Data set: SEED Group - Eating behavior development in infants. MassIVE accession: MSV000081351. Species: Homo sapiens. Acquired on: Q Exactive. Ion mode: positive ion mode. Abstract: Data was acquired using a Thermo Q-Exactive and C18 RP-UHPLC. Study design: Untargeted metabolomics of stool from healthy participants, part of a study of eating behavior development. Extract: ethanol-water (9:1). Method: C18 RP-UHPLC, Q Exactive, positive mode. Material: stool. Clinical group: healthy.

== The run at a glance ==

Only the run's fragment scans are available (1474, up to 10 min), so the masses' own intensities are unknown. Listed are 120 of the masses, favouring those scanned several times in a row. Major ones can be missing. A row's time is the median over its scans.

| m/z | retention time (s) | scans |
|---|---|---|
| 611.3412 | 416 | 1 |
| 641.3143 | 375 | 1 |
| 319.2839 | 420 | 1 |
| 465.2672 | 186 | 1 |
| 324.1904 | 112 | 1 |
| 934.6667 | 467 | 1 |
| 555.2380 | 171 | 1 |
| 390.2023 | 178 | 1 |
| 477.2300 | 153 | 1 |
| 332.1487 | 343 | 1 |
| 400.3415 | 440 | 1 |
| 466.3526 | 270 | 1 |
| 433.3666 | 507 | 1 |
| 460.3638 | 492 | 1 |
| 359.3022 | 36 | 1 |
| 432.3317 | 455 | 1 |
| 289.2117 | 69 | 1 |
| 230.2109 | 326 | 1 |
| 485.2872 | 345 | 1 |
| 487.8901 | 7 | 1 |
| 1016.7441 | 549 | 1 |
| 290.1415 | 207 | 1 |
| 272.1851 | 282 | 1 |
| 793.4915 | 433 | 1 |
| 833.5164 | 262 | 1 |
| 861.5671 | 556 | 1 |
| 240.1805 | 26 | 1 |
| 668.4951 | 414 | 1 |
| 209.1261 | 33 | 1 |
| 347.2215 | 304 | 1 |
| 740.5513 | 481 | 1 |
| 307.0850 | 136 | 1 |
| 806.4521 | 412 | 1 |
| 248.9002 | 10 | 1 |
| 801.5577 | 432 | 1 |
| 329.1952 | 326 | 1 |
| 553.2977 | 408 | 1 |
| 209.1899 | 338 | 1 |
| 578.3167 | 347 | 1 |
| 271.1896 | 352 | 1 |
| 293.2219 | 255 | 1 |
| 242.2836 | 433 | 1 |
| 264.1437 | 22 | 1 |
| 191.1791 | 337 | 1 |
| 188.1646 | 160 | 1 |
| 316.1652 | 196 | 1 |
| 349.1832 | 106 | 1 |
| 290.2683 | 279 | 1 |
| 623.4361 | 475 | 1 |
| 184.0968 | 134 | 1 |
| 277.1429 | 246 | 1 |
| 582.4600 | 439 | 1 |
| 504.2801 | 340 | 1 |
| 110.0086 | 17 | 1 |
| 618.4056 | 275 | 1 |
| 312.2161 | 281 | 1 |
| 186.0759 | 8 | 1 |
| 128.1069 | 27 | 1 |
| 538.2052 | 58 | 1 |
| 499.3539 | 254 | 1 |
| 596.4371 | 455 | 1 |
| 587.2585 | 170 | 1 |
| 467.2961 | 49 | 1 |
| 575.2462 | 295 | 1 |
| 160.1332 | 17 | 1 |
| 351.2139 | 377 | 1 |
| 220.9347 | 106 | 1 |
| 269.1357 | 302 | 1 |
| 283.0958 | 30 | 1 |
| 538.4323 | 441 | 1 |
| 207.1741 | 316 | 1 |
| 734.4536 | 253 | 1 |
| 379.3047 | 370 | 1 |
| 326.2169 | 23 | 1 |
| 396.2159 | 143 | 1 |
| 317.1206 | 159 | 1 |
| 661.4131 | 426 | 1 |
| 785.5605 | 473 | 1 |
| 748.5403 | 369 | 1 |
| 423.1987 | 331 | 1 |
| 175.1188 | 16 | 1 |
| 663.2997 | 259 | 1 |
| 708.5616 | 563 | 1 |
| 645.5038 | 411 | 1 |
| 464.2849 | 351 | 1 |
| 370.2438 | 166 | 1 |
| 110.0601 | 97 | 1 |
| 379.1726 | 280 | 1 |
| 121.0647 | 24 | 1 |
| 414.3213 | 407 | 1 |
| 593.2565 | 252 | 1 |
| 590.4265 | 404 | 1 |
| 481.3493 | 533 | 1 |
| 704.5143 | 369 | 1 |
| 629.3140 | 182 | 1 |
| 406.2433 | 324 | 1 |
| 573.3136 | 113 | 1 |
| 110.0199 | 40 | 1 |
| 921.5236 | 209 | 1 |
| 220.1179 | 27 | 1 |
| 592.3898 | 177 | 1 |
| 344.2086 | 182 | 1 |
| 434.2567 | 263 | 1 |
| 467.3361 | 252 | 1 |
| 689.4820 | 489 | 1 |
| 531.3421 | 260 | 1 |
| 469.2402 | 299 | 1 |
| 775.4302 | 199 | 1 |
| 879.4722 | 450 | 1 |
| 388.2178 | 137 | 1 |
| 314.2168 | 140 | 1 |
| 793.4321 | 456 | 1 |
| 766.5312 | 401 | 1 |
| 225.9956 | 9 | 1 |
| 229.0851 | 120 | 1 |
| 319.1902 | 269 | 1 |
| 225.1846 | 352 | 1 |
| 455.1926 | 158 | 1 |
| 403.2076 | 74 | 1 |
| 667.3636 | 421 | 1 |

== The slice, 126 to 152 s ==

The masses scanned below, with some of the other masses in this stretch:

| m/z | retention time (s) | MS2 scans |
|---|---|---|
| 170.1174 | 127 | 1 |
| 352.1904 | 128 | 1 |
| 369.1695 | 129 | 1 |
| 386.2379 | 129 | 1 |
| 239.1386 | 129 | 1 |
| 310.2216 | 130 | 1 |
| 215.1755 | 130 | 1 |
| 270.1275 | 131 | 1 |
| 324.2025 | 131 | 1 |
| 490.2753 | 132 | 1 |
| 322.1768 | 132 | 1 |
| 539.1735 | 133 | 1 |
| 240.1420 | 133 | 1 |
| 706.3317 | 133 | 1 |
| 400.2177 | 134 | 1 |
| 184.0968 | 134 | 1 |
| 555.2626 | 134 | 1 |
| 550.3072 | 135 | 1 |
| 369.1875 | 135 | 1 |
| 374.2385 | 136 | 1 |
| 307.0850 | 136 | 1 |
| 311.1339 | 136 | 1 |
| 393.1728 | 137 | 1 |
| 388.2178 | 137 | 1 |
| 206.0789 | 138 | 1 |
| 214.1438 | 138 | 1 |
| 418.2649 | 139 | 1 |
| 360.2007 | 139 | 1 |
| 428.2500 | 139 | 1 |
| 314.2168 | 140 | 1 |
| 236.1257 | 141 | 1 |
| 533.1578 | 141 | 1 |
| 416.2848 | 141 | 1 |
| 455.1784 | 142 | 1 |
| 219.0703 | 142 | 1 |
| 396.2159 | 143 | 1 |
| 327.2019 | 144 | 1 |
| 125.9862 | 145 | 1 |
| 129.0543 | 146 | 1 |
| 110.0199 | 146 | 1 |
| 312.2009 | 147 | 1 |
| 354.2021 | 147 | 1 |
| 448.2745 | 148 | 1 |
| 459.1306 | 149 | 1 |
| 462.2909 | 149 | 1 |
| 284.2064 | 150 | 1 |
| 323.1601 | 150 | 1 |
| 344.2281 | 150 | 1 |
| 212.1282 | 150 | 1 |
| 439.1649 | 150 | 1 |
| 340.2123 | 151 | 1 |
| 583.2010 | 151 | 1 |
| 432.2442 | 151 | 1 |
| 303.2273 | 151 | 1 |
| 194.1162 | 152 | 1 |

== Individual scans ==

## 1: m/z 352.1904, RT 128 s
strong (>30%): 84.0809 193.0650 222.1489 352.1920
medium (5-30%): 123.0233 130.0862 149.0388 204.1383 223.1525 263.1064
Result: Tentative composition C14H30N3O5S+. This ion alone may not settle the call. Confidence 0.51.

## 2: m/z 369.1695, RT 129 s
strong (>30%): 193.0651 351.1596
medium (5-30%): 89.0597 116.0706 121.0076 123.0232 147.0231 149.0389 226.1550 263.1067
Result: Precursor loses H2O to 351.1596. Fragments with one fitting formula: 116.0706 C5H10NO2+, 89.0597 C4H9O2+.

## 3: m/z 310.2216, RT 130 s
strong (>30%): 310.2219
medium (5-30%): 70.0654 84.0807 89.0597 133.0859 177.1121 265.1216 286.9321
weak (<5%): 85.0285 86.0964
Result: Tentative composition C14H32NO6+. A better scan would help confirm this. Confidence 0.68.

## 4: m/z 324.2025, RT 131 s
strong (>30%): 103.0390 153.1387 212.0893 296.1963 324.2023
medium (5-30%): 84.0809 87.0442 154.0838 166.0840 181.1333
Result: Fragments with one fitting formula: 153.1387 C9H17N2+, 103.0390 C4H7O3+, 87.0442 C4H7O2+, 84.0809 C5H10N+. Often a marker: 84.0809 (lysine or pipecolate immonium); isomers are possible.

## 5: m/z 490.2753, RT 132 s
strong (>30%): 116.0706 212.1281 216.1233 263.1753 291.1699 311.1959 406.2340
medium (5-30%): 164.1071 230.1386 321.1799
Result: Likely formula C22H39N3O9 ([M+H]+, ion C22H40N3O9+). A better scan would help confirm this. Confidence 0.85.

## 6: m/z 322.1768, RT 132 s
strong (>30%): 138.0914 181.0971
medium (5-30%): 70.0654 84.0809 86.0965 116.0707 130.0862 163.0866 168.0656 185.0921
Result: Fragments with one fitting formula: 168.0656 C8H10NO3+, 138.0914 C8H12NO+, 116.0707 C5H10NO2+, 84.0809 C5H10N+, 70.0654 C4H8N+. Candidate ion formulas, none certain: C16H24N3O4+, score 0.09.

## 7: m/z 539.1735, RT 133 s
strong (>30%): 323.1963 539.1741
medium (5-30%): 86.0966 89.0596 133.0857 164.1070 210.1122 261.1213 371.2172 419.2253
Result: Fragments with one fitting formula: 164.1070 C10H14NO+, 89.0596 C4H9O2+, 86.0966 C5H12N+. Often a marker: 89.0596 (polyethylene glycol unit); isomers are possible.

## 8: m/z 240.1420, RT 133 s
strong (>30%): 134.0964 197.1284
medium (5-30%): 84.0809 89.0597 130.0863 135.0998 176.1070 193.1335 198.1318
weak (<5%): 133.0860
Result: Composition C12H19N2O3+; not identified further. The selected precursor is its M+1 isotope peak. Confidence 0.97.

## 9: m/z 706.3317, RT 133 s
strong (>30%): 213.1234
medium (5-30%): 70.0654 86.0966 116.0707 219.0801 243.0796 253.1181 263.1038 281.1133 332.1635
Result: Fragments with one fitting formula: 116.0707 C5H10NO2+, 86.0966 C5H12N+, 70.0654 C4H8N+. Often a marker: 70.0654 (proline immonium); isomers are possible. Candidate ion formulas, none certain: C36H49N3NaO10+, score 0.29.

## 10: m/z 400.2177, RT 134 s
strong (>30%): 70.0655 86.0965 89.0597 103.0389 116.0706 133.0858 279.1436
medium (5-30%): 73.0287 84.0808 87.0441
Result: Tentative composition C16H34NO10+. Confidence 0.81.

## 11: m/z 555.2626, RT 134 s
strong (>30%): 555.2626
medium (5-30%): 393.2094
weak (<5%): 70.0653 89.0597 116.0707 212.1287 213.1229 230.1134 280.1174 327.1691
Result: Precursor loses C6H10O5 to 393.2094. Fragments with one fitting formula: 116.0707 C5H10NO2+, 89.0597 C4H9O2+, 70.0653 C4H8N+. Often a marker: 70.0653 (proline immonium); isomers are possible.

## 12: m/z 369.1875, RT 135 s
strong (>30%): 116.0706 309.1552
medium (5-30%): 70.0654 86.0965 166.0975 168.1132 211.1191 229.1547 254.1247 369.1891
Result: Fragments with one fitting formula: 168.1132 C8H14N3O+, 166.0975 C8H12N3O+, 116.0706 C5H10NO2+, 86.0965 C5H12N+, 70.0654 C4H8N+. Often a marker: 70.0654 (proline immonium); isomers are possible. Candidate ion formulas, none certain: C15H25N6O5+, score 0.56. If right, neutral C15H24N6O5, [M+H]+.

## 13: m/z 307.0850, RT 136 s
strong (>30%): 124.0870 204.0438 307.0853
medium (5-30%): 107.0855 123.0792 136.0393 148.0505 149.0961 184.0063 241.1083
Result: [M+H]+ of C13H14N4O3S; best candidate, uncertain: Cc1cc(C)nc(NS(=O)(=O)c2ccc(NC=O)cc2)n1. Confidence 0.69. Class: Benzene and substituted derivatives.
Ranked candidates for C13H14N4O3S [M+H]+: Cc1cc(C)nc(NS(=O)(=O)c2ccc(NC=O)cc2)n1 0.69; something else 0.31

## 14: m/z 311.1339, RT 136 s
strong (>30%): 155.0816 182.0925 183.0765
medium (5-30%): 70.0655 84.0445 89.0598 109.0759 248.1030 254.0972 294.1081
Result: Precursor loses NH3 to 294.1081, C5H7NO3 to 182.0925. Fragments with one fitting formula: 155.0816 C7H11N2O2+, 109.0759 C6H9N2+, 89.0598 C4H9O2+, 84.0445 C4H6NO+, 70.0655 C4H8N+. Often a marker: 70.0655 (proline immonium); isomers are possible. Candidate ion formulas, none certain: C13H19N4O5+, score 0.65. If right, neutral C13H18N4O5, [M+H]+.

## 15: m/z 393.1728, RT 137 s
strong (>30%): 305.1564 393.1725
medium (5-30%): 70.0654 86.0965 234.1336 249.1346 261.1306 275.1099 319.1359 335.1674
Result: Precursor loses C5H8O4 to 261.1306. Fragments with one fitting formula: 86.0965 C5H12N+, 70.0654 C4H8N+. Often a marker: 86.0965 (leucine or isoleucine immonium), 70.0654 (proline immonium); isomers are possible.

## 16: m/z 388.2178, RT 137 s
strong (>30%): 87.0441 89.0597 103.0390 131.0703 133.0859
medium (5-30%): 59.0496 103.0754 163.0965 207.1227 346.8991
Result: Tentative composition C15H34NO10+. Confidence 0.56.
Ranked candidates for C15H30O10 [M+NH4]+: O=C(O)OCCOCCOCCOCCOCCOCCOCCO 0.11; something else 0.89

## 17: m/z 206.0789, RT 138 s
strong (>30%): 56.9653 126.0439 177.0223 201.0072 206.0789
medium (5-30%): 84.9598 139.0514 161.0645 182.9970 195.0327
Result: Composition C9H13NNaO3+; not identified further. This ion alone may not settle the call.

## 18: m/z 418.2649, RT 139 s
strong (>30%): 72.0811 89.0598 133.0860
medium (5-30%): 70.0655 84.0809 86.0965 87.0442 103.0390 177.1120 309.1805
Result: Tentative composition C17H40NO10+. A better scan would help confirm this. Confidence 0.75.

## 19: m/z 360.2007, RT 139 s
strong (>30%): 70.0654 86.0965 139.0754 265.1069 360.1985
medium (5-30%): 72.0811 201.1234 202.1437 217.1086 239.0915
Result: Fragments with one fitting formula: 86.0965 C5H12N+, 72.0811 C4H10N+, 70.0654 C4H8N+. Often a marker: 86.0965 (leucine or isoleucine immonium), 70.0654 (proline immonium); isomers are possible. Candidate ion formulas, none certain: C17H30NO7+, score 0.20.

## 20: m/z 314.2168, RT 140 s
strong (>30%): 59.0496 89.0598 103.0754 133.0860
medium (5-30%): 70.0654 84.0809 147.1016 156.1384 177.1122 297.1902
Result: Precursor loses NH3 to 297.1902. [M+NH4]+ of C13H28O7, probably hexaethylene glycol monomethyl ether, COCCOCCOCCOCCOCCOCCO. Confidence 0.78.
Ranked candidates for C13H28O7 [M+NH4]+: hexaethylene glycol monomethyl ether, COCCOCCOCCOCCOCCOCCO 0.78; something else 0.22

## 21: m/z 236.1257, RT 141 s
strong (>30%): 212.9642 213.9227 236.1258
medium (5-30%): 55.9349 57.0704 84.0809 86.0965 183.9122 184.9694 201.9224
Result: Tentative composition C11H19NNaO3+. This ion alone may not settle the call.

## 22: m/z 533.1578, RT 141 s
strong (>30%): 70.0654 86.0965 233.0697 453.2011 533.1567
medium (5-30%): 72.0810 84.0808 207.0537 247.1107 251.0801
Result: Precursor loses SO3 to 453.2011. Fragments with one fitting formula: 86.0965 C5H12N+, 84.0808 C5H10N+, 72.0810 C4H10N+, 70.0654 C4H8N+. Often a marker: 86.0965 (leucine or isoleucine immonium), 84.0808 (lysine or pipecolate immonium), 70.0654 (proline immonium); isomers are possible.

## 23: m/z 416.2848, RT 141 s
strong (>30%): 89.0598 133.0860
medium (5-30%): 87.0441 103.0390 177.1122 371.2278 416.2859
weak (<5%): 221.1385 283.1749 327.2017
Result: Precursor loses C2H7N to 371.2278. Likely formula C18H38O9 ([M+NH4]+, ion C18H42NO9+). Confidence 0.84.
Ranked candidates for C18H38O9 [M+NH4]+: 3,6,9,12,15,18,21,24-octaoxahexacosan-1-ol, CCOCCOCCOCCOCCOCCOCCOCCOCCO 0.41; something else 0.59

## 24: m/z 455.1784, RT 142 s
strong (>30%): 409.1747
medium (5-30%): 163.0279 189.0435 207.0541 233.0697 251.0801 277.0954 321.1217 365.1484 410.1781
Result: Likely metal adduct ion. Confidence 0.56.

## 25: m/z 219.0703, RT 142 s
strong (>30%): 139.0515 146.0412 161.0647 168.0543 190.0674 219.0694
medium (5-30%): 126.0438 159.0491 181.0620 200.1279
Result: Precursor loses C2H4O2 to 159.0491.

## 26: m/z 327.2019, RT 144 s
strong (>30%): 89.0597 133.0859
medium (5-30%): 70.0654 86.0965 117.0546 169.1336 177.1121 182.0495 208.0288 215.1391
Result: Fragments with one fitting formula: 169.1336 C9H17N2O+, 117.0546 C5H9O3+, 89.0597 C4H9O2+, 86.0965 C5H12N+, 70.0654 C4H8N+. Often a marker: 89.0597 (polyethylene glycol unit), 70.0654 (proline immonium); isomers are possible. Candidate ion formulas, none certain: C15H27N4O4+, score 0.14.

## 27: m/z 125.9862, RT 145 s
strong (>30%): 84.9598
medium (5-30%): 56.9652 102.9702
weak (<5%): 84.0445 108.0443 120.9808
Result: Likely calcium adduct ion: CaC3H4NO2+. Confidence 0.65.

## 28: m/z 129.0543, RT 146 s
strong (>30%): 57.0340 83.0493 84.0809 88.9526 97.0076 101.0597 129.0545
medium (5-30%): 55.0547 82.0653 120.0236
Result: Precursor loses CO to 101.0597, CH2O2 to 83.0493, C2H2O3 to 55.0547. Fragments with one fitting formula: 101.0597 C5H9O2+, 83.0493 C5H7O+, 57.0340 C3H5O+, 55.0547 C4H7+.

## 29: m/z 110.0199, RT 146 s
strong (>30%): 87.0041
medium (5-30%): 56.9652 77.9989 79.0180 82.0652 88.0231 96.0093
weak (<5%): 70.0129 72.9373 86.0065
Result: No confident match or formula.

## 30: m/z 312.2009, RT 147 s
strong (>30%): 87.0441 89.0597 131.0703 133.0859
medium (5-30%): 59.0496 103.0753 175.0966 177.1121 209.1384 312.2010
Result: Likely formula C13H26O7 ([M+NH4]+, ion C13H30NO7+). Confidence 0.80.
Ranked candidates for C13H26O7 [M+NH4]+: COCCOCCOCCOCCOCCC(=O)OC 0.29; OCCOCCOCCOCCOCCOCC1CO1 0.04; COCCOCCOCCOCCOCCOCC=O 0.04; something else 0.63

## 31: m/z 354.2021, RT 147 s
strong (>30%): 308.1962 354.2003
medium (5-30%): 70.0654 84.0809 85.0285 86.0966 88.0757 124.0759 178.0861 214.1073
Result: Best formula C17H27N3O5 as [M+H]+; not identified further.

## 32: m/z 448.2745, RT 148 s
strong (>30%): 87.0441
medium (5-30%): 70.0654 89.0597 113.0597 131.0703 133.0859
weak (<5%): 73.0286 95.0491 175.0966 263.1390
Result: Tentative composition C18H42NO11+. Confidence 0.66.

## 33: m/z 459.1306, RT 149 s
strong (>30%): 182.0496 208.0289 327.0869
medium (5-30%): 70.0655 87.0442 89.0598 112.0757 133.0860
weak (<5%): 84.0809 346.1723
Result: [M+H]+ of C16H22N6O8S, probably CSc1nc(NC(=O)NC(C(=O)O)C(C)O)c2ncn(C3OC(CO)C(O)C3O)c2n1. Confidence 0.72.
Ranked candidates for C16H22N6O8S [M+H]+: CSc1nc(NC(=O)NC(C(=O)O)C(C)O)c2ncn(C3OC(CO)C(O)C3O)c2n1 0.72; something else 0.28

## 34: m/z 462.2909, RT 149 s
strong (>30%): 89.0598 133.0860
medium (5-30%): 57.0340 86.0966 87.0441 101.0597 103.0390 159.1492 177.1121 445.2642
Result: Composition C19H44NO11+; not identified further. Confidence 0.98.

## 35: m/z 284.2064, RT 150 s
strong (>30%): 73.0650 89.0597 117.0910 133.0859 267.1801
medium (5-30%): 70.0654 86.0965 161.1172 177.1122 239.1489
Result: Precursor loses NH3 to 267.1801. [M+NH4]+ of C12H26O6; best candidate, uncertain: 3,6,9,12,15-Pentaoxaheptadecan-1-ol, CCOCCOCCOCCOCCOCCO. Confidence 0.61.
Ranked candidates for C12H26O6 [M+NH4]+: 3,6,9,12,15-Pentaoxaheptadecan-1-ol, CCOCCOCCOCCOCCOCCO 0.61; something else 0.39

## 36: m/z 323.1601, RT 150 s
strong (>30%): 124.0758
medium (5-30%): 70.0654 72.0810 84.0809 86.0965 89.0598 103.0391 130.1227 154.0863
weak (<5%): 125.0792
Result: Tentative composition C16H23N2O5+. A better scan would help confirm this. Confidence 0.78.

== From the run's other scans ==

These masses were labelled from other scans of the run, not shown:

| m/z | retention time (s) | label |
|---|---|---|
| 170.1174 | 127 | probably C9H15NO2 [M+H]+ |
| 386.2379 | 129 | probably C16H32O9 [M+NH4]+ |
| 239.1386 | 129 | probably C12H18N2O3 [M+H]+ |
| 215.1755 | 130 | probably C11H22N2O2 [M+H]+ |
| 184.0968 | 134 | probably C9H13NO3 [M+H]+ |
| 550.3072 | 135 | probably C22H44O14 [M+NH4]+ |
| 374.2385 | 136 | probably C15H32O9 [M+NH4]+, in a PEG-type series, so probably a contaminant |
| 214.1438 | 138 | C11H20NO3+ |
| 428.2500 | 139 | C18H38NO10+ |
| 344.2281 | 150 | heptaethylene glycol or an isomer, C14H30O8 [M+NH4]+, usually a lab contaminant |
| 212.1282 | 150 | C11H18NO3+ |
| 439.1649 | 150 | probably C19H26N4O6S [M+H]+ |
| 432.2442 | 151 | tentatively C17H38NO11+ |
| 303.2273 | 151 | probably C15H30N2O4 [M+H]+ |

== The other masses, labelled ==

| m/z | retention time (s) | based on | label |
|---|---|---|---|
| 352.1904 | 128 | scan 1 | tentatively C14H30N3O5S+ |
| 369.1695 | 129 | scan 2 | no label |
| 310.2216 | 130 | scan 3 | tentatively C14H32NO6+ |
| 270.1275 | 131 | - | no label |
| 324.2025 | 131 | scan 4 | no label |
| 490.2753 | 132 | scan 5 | probably C22H39N3O9 [M+H]+ |
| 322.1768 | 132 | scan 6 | no label |
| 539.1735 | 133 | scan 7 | no label |
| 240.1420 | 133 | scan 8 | perhaps an isotope peak of C12H19N2O3+ |
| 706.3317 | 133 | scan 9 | no label |
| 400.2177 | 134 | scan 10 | tentatively C16H34NO10+ |
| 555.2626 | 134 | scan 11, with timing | probably [M+Na]+ of the molecule that gives 550.3072 (C22H44O14) |
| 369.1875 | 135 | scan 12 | no label |
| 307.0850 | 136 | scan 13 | tentatively Cc1cc(C)nc(NS(=O)(=O)c2ccc(NC=O)cc2)n1, C13H14N4O3S [M+H]+ |
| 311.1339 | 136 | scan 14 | no label |
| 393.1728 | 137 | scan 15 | no label |
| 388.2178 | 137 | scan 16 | tentatively C15H34NO10+ |
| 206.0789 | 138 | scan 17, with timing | probably [M+Na]+ of the molecule that gives 184.0968 (C9H13NO3) |
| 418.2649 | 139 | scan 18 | tentatively C17H40NO10+, in a PEG-type series, so probably a contaminant |
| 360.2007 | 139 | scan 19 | no label |
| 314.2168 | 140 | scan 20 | likely hexaethylene glycol monomethyl ether, C13H28O7 [M+NH4]+, usually a lab contaminant |
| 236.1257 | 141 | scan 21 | tentatively C11H19NNaO3+ |
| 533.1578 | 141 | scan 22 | no label |
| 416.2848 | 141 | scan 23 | probably C18H38O9 [M+NH4]+ |
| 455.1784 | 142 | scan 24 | probably a metal adduct ion |
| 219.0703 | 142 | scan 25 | no label |
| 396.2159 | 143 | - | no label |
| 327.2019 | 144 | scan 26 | no label |
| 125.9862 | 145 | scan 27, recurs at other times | probably a calcium adduct ion (perhaps background, or a peak's tail) |
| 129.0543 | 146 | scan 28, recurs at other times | no label (perhaps background, or a peak's tail) |
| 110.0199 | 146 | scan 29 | no label |
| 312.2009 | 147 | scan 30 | probably C13H26O7 [M+NH4]+ |
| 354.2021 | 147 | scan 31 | probably C17H27N3O5 [M+H]+ |
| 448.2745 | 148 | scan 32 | tentatively C18H42NO11+ |
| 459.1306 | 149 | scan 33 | likely CSc1nc(NC(=O)NC(C(=O)O)C(C)O)c2ncn(C3OC(CO)C(O)C3O)c2n1, C16H22N6O8S [M+H]+ |
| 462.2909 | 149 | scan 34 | C19H44NO11+, in a PEG-type series, so probably a contaminant |
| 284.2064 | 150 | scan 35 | tentatively 3,6,9,12,15-Pentaoxaheptadecan-1-ol, C12H26O6 [M+NH4]+, usually a lab contaminant |
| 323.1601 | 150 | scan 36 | tentatively C16H23N2O5+ |
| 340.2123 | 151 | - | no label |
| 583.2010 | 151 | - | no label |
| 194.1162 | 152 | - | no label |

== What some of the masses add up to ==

- At 134 s, 2 masses probably come from one molecule, C9H13NO3: 184.0968 [M+H]+ and 206.0789 [M+Na]+.
- At 135 s, 2 masses probably come from one molecule, C22H44O14: 550.3072 [M+NH4]+ and 555.2626 [M+Na]+.